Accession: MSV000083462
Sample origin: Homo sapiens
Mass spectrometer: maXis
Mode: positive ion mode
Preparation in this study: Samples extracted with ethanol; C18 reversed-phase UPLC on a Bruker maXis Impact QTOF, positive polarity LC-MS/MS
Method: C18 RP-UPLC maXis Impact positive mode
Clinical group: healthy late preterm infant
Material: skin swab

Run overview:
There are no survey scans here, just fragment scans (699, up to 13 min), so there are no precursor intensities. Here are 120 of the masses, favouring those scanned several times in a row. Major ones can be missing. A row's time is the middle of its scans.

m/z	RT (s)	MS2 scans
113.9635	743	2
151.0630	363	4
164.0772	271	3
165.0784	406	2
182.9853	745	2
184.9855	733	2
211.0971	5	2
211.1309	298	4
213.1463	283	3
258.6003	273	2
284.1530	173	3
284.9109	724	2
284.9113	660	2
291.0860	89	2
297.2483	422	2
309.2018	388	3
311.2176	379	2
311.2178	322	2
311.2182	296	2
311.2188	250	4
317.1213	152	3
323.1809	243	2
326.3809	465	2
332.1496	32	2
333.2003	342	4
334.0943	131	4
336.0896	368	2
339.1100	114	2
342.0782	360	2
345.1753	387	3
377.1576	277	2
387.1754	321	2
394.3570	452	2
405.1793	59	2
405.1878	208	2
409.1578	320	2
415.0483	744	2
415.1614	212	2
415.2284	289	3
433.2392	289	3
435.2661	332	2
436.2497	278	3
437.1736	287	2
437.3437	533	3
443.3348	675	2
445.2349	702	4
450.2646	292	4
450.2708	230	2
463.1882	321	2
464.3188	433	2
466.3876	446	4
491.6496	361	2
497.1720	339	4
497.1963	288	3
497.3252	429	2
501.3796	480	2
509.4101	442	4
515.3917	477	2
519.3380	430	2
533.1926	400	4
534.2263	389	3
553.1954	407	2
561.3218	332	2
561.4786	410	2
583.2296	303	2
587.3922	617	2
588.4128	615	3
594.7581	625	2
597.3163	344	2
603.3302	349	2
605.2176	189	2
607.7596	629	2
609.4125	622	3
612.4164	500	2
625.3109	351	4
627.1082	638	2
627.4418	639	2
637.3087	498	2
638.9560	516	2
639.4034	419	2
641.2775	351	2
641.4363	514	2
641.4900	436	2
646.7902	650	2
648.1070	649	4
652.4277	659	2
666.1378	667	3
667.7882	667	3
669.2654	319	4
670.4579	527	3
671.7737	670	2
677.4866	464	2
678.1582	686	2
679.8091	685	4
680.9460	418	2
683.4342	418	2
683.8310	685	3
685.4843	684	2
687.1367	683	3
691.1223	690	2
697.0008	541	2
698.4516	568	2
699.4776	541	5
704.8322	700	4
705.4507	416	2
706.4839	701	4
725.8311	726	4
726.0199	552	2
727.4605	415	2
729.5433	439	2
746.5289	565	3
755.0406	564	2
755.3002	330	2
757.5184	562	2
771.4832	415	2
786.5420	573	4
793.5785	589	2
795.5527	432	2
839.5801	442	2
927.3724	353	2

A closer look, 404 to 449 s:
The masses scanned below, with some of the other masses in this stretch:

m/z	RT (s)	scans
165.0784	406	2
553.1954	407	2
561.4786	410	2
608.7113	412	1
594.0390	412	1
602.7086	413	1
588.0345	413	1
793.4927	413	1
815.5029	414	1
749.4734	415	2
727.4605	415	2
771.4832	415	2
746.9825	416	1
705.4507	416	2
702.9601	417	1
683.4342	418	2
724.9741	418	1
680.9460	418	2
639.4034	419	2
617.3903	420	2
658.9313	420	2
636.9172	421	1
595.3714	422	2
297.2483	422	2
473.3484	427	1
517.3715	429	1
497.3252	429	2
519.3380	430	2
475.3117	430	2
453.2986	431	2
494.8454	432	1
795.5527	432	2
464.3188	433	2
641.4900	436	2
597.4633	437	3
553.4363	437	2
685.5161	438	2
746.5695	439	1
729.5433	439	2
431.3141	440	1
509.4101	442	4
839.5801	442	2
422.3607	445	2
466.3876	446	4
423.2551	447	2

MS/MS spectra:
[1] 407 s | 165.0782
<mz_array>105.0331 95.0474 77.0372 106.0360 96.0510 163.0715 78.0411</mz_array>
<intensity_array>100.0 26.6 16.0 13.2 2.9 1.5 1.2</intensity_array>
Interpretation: Tentative formulas, best first: C7H9N4O+ 0.42.

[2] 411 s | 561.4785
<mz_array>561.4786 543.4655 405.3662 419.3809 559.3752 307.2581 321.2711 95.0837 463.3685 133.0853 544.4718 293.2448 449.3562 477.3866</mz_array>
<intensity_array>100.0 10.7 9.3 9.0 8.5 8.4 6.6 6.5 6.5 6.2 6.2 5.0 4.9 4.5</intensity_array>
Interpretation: Neutral losses: H2O to 543.4655.

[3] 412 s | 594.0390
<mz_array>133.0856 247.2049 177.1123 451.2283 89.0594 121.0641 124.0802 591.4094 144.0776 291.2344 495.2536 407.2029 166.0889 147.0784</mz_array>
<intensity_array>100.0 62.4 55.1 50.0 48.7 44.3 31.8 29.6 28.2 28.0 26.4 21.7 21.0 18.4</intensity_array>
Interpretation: Fragments with one fitting formula: 89.0594 C4H9O2+.

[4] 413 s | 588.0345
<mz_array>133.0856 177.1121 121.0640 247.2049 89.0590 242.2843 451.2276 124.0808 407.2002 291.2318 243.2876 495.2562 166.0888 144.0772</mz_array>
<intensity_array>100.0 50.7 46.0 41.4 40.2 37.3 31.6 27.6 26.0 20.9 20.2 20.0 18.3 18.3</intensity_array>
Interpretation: Fragments with one fitting formula: 89.0590 C4H9O2+.

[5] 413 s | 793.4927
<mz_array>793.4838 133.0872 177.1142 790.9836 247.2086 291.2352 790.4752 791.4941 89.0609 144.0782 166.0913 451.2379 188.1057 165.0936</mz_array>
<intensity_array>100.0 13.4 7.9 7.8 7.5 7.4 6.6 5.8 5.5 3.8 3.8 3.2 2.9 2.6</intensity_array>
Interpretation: Fragments with one fitting formula: 89.0609 C4H9O2+.

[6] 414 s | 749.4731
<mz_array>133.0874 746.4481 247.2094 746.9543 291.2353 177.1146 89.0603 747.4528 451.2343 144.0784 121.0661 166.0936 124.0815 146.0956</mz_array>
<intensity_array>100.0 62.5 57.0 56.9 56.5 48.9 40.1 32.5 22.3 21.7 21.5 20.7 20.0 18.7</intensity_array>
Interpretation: Fragments with one fitting formula: 89.0603 C4H9O2+.

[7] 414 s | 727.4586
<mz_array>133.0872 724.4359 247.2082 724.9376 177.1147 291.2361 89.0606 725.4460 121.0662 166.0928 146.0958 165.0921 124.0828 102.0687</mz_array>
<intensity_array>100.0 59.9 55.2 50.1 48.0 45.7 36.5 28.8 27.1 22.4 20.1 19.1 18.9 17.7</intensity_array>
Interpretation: Fragments with one fitting formula: 89.0606 C4H9O2+.

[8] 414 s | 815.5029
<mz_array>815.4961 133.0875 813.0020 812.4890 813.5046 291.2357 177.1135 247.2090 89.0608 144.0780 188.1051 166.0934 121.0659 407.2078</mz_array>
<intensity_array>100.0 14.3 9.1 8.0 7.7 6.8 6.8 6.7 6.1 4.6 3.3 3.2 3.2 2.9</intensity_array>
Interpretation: Fragments with one fitting formula: 89.0608 C4H9O2+.

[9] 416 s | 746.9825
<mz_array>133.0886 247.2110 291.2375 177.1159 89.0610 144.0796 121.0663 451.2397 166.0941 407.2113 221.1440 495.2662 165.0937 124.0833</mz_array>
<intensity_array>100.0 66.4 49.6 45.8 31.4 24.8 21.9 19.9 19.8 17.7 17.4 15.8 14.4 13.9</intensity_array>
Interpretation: Fragments with one fitting formula: 89.0610 C4H9O2+.

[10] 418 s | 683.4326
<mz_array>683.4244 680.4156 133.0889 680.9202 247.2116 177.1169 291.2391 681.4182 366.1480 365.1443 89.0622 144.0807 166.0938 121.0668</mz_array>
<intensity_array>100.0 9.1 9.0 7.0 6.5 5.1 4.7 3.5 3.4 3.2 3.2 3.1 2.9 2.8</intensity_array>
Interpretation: No confident match or formula.

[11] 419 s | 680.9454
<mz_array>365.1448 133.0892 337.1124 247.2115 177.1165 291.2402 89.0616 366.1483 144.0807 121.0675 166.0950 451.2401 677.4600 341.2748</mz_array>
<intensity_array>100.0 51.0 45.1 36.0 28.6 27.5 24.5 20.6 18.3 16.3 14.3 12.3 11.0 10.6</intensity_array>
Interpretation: Fragments with one fitting formula: 89.0616 C4H9O2+.

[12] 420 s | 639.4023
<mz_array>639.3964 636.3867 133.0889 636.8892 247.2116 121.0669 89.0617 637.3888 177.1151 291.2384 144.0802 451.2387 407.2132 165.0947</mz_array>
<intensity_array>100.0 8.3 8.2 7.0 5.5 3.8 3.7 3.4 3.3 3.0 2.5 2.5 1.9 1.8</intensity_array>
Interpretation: Fragments with one fitting formula: 89.0617 C4H9O2+.

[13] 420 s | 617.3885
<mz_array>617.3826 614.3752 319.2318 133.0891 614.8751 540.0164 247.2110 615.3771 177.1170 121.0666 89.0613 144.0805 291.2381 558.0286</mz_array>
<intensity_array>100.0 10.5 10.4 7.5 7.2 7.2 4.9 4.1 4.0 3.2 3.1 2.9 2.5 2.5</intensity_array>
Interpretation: Fragments with one fitting formula: 89.0613 C4H9O2+.

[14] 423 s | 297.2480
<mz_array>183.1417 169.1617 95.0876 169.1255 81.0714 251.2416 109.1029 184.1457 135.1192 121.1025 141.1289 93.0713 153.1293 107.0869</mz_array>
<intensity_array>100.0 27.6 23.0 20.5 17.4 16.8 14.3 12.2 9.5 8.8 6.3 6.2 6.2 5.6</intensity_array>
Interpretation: Neutral losses: CH2O2 to 251.2416. Fragments with one fitting formula: 95.0876 C7H11+, 93.0713 C7H9+, 81.0714 C6H9+.

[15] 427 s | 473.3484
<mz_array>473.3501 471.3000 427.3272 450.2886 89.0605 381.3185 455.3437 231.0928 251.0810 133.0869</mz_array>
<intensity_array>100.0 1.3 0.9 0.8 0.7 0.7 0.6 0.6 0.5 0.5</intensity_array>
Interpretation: Tentative composition C26H49O7+. A better scan would help confirm this.

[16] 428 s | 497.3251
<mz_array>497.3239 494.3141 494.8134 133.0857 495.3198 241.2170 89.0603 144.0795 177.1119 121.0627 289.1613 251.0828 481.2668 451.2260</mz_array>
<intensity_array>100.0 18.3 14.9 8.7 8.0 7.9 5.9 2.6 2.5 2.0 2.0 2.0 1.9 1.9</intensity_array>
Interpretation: Fragments with one fitting formula: 89.0603 C4H9O2+.

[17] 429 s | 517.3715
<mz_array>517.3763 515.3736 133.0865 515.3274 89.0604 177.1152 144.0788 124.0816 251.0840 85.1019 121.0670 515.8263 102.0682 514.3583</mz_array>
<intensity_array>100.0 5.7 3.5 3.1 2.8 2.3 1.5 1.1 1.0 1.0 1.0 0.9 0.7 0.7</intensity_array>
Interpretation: Tentative composition C26H54NaO8+. A better scan would help confirm this.

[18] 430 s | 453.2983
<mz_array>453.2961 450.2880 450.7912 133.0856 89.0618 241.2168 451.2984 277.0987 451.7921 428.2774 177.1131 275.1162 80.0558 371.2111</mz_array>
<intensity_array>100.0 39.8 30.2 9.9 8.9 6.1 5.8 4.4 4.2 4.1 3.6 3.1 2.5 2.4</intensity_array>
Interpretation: Tentative composition C27H42NaO4+. This ion alone may not settle the call.

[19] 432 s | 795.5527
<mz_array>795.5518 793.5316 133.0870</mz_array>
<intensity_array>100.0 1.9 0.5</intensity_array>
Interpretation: Tentative composition C39H80NaO14+. This ion alone may not settle the call.

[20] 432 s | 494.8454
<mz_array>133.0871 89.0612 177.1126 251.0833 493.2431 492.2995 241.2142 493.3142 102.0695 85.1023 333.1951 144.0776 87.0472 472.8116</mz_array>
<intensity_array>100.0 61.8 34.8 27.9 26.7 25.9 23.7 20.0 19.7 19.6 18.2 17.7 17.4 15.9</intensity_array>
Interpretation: Fragments with one fitting formula: 89.0612 C4H9O2+, 85.1023 C6H13+.

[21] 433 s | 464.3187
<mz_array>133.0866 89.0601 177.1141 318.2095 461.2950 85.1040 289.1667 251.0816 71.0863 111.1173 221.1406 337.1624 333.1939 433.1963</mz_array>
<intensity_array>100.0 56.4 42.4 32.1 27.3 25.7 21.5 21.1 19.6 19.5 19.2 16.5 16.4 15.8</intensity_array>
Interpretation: Fragments with one fitting formula: 111.1173 C8H15+, 89.0601 C4H9O2+, 71.0863 C5H11+.

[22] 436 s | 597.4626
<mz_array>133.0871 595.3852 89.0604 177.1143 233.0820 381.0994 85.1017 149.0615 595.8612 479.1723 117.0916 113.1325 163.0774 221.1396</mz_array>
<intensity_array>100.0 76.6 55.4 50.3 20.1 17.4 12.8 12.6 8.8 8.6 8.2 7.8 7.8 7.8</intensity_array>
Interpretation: Likely formula C31H64O10 ([M+H]+, ion C31H65O10+). A better scan would help confirm this. (p = 0.76).
Fragment ions:
- 221.1396: C10H21O5+
- 177.1143: C8H17O4+
- 163.0774: C10H11O2+
- 149.0615: C9H9O2+
- 133.0871: C6H13O3+
- 117.0916: C6H13O2+
- 113.1325: C8H17+
- 89.0604: C4H9O2+
- 85.1017: C6H13+
Candidates for C31H64O10 [M+H]+, with the chance of each:
- 19% CCCCCCCCCCCCCOCCOCCOCCOCCOCCOCCOCCOCCOCCO
- 3% CC(C)CCCCCCCCCCOCCOCCOCCOCCOCCOCCOCCOCCOCCO
- 78% other

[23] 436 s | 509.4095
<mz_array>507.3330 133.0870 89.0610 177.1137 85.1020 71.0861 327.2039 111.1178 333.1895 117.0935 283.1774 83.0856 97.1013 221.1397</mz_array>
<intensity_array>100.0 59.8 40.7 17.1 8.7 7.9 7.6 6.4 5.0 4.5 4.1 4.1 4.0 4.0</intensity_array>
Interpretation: Tentative composition C27H57O8+. (p = 0.52).
Fragment ions:
- 327.2039: C14H31O8+
- 283.1774: C12H27O7+
- 111.1178: C8H15+
- 97.1013: C7H13+
- 85.1020: C6H13+
- 83.0856: C6H11+
- 71.0861: C5H11+
Candidates for C27H56O8 [M+H]+, with the chance of each:
- 21% CCCCCCCCCCCCCOCCOCCOCCOCCOCCOCCOCCO
- 4% CC(C)CCCCCCCCCCOCCOCCOCCOCCOCCOCCOCCO
- 75% other

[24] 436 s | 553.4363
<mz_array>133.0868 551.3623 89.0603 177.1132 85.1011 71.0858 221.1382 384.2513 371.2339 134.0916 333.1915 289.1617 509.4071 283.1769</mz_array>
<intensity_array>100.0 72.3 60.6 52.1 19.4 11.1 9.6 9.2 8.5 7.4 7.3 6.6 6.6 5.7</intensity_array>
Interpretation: Likely formula C29H60O9 ([M+H]+, ion C29H61O9+). (p = 0.87). Class: Organooxygen compounds. A better scan would help confirm this.
Fragment ions:
- 509.4071: C27H57O8+
- 283.1769: C12H27O7+
- 221.1382: C10H21O5+
- 177.1132: C8H17O4+
- 133.0868: C6H13O3+
- 89.0603: C4H9O2+
- 85.1011: C6H13+
- 71.0858: C5H11+
Candidates for C29H60O9 [M+H]+, with the chance of each:
- 19% CCCCCCCCCCCCCOCCOCCOCCOCCOCCOCCOCCOCCO
- 81% other

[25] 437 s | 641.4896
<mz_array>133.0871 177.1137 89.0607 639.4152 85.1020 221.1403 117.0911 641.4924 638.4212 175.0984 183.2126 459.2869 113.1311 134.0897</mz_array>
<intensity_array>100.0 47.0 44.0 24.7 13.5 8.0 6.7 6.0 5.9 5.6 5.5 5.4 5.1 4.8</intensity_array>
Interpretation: Likely formula C33H68O11 ([M+H]+, ion C33H69O11+). (p = 0.85). Class: Organooxygen compounds. A better scan would help confirm this.
Fragment ions:
- 221.1403: C10H21O5+
- 183.2126: C13H27+
- 177.1137: C8H17O4+
- 175.0984: C8H15O4+
- 133.0871: C6H13O3+
- 117.0911: C6H13O2+
- 113.1311: C8H17+
- 89.0607: C4H9O2+
- 85.1020: C6H13+
Candidates for C33H68O11 [M+H]+, with the chance of each:
- 27% C13-Alcohol-10-ethoxylate, CCCCCCCCCCCCCOCCOCCOCCOCCOCCOCCOCCOCCOCCOCCO
- 73% other

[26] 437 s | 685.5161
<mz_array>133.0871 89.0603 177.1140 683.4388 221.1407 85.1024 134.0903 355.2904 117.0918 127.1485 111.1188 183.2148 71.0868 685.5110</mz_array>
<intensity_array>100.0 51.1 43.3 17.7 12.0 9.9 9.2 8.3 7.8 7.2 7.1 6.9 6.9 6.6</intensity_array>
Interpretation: Likely formula C35H72O12 ([M+H]+, ion C35H73O12+). (p = 0.89). Class: Organooxygen compounds.
Fragment ions:
- 685.5110: C35H73O12+ (precursor)
- 221.1407: C10H21O5+
- 177.1140: C8H17O4+
- 133.0871: C6H13O3+
- 127.1485: C9H19+
- 117.0918: C6H13O2+
- 111.1188: C8H15+
- 89.0603: C4H9O2+
- 85.1024: C6H13+
- 71.0868: C5H11+
Candidates for C35H72O12 [M+H]+, with the chance of each:
- 42% CCCCCCCCCCCCCOCCOCCOCCOCCOCCOCCOCCOCCOCCOCCOCCO
- 5% CC(C)CCCCCCCCCCOCCOCCOCCOCCOCCOCCOCCOCCOCCOCCOCCO
- 53% other

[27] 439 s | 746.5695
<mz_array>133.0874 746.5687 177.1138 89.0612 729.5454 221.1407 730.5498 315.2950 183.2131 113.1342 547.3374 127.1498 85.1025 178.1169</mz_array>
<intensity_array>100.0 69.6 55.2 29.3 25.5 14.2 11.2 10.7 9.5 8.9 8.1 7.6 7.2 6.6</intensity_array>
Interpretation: [M+NH4]+ of C37H76O13; a weak lead is CCCCCCCCCCCCCOCCOCCOCCOCCOCCOCCOCCOCCOCCOCCOCCOCCO or something close to it. (p = 0.50). Class: Organooxygen compounds. A better scan would help confirm this.
Fragment ions:
- 746.5687: C37H80NO13+ (precursor)
- 729.5454: C37H77O13+
- 547.3374: C24H51O13+
- 221.1407: C10H21O5+
- 183.2131: C13H27+
- 177.1138: C8H17O4+
- 133.0874: C6H13O3+
- 127.1498: C9H19+
- 113.1342: C8H17+
- 89.0612: C4H9O2+
- 85.1025: C6H13+
Candidates for C37H76O13 [M+NH4]+, with the chance of each:
- 36% CCCCCCCCCCCCCOCCOCCOCCOCCOCCOCCOCCOCCOCCOCCOCCOCCO
- 64% other

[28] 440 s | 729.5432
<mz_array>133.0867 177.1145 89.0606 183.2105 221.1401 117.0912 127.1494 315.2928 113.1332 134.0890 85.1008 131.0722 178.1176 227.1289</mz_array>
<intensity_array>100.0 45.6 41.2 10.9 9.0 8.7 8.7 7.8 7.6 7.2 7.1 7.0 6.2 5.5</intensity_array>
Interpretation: Comes out with scan 27, and together they fit one molecule, C37H76O13, as [M+NH4]+ there and [M+H]+ here. The ion is then C37H77O13+.
Fragment ions:
- 315.2928: C19H39O3+
- 227.1289: C12H19O4+
- 221.1401: C10H21O5+
- 183.2105: C13H27+
- 177.1145: C8H17O4+
- 133.0867: C6H13O3+
- 131.0722: C6H11O3+
- 127.1494: C9H19+
- 117.0912: C6H13O2+
- 113.1332: C8H17+
- 89.0606: C4H9O2+
- 85.1008: C6H13+

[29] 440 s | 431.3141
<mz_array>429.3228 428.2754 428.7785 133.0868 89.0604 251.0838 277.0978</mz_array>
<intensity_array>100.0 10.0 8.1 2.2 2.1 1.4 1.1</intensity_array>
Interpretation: Tentative composition C25H44NaO4+. This ion alone may not settle the call. Much of the strong signal is not assigned to this ion.

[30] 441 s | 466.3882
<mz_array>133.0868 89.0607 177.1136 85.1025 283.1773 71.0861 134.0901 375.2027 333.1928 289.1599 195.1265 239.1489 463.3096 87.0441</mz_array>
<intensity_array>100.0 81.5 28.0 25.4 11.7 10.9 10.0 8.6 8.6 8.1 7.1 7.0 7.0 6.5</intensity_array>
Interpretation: Fragments with one fitting formula: 89.0607 C4H9O2+, 87.0441 C4H7O2+, 85.1025 C6H13+, 71.0861 C5H11+.

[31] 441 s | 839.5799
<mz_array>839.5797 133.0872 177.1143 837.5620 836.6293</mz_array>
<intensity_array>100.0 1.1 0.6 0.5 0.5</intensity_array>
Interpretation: Tentative composition C41H84NaO15+. A better scan would help confirm this. (p = 0.68).
Fragment ions:
- 839.5797: C41H84NaO15+ (precursor)
- 177.1143: C8H17O4+
- 133.0872: C6H13O3+
Candidates for C41H84O15 [M+Na]+, with the chance of each:
- 29% CCCCCCCCCCCCCOCCOCCOCCOCCOCCOCCOCCOCCOCCOCCOCCOCCOCCOCCO
- 3% CC(C)CCCCCCCCCCOCCOCCOCCOCCOCCOCCOCCOCCOCCOCCOCCOCCOCCOCCO
- 68% other

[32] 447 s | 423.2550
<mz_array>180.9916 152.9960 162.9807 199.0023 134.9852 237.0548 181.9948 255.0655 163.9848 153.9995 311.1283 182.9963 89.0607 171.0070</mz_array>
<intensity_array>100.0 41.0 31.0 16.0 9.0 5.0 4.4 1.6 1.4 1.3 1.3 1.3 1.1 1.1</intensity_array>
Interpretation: Tentatively dibutyl 2-dibutoxyphosphorylbutanedioate, CCCCOC(=O)CC(C(=O)OCCCC)P(=O)(OCCCC)OCCCC (C20H39O7P, [M+H]+). A better scan would help confirm this. (p = 0.50).
Fragment ions:
- 237.0548: C8H14O6P+
- 180.9916: C4H6O6P+
- 162.9807: C4H4O5P+
- 152.9960: C3H6O5P+
- 134.9852: C3H4O4P+
Candidates for C20H39O7P [M+H]+, with the chance of each:
- 50% dibutyl 2-dibutoxyphosphorylbutanedioate, CCCCOC(=O)CC(C(=O)OCCCC)P(=O)(OCCCC)OCCCC
- 50% other

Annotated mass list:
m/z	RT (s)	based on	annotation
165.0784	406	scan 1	unknown
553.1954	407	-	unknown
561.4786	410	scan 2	unknown
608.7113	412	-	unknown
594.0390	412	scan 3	unknown
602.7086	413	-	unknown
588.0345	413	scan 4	unknown
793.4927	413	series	probably a PEG-type polymer or detergent, in a series 44.026 Da apart in neutral mass
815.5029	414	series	probably a PEG-type polymer or detergent, in a series 44.026 Da apart in neutral mass
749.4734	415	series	probably a PEG-type polymer or detergent, in a series 44.026 Da apart in neutral mass
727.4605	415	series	probably a PEG-type polymer or detergent, in a series 44.026 Da apart in neutral mass
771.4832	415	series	probably a PEG-type polymer or detergent, in a series 44.026 Da apart in neutral mass
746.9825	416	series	probably a PEG-type polymer or detergent, in a series 44.026 Da apart in neutral mass
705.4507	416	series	probably a PEG-type polymer or detergent, in a series 44.026 Da apart in neutral mass
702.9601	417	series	probably a PEG-type polymer or detergent, in a series 44.026 Da apart in neutral mass
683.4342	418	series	probably a PEG-type polymer or detergent, in a series 44.026 Da apart in neutral mass
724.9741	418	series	probably a PEG-type polymer or detergent, in a series 44.026 Da apart in neutral mass
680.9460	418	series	probably a PEG-type polymer or detergent, in a series 44.026 Da apart in neutral mass
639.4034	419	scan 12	unknown
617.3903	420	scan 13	unknown
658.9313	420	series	probably a PEG-type polymer or detergent, in a series 44.026 Da apart in neutral mass
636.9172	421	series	probably a PEG-type polymer or detergent, in a series 44.026 Da apart in neutral mass
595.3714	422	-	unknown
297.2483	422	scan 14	unknown
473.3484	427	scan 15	tentatively C26H49O7+
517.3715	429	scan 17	tentatively C26H54NaO8+
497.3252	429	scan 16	unknown
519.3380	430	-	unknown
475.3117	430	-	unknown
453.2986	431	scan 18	tentatively C27H42NaO4+
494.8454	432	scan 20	unknown
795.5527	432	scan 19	tentatively C39H80NaO14+
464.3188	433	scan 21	unknown
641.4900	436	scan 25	probably C33H68O11 [M+H]+
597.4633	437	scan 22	probably C31H64O10 [M+H]+
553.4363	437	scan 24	probably C29H60O9 [M+H]+
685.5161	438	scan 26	probably C35H72O12 [M+H]+
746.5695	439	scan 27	tentatively CCCCCCCCCCCCCOCCOCCOCCOCCOCCOCCOCCOCCOCCOCCOCCOCCO or an isomer, C37H76O13 [M+NH4]+, usually a lab contaminant
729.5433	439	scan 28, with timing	probably [M+H]+ of the molecule that gives 746.5695 (C37H76O13), usually a lab contaminant
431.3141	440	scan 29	tentatively C25H44NaO4+ (the spectrum may be mixed)
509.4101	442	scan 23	tentatively C27H57O8+
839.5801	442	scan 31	tentatively C41H84NaO15+
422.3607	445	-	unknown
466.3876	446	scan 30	unknown
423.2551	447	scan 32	tentatively dibutyl 2-dibutoxyphosphorylbutanedioate, C20H39O7P [M+H]+, usually a lab contaminant

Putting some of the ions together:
- At 439 s, 2 masses probably come from one molecule, tentatively CCCCCCCCCCCCCOCCOCCOCCOCCOCCOCCOCCOCCOCCOCCOCCOCCO or an isomer (C37H76O13), usually a lab contaminant: 746.5695 [M+NH4]+ and 729.5433 [M+H]+.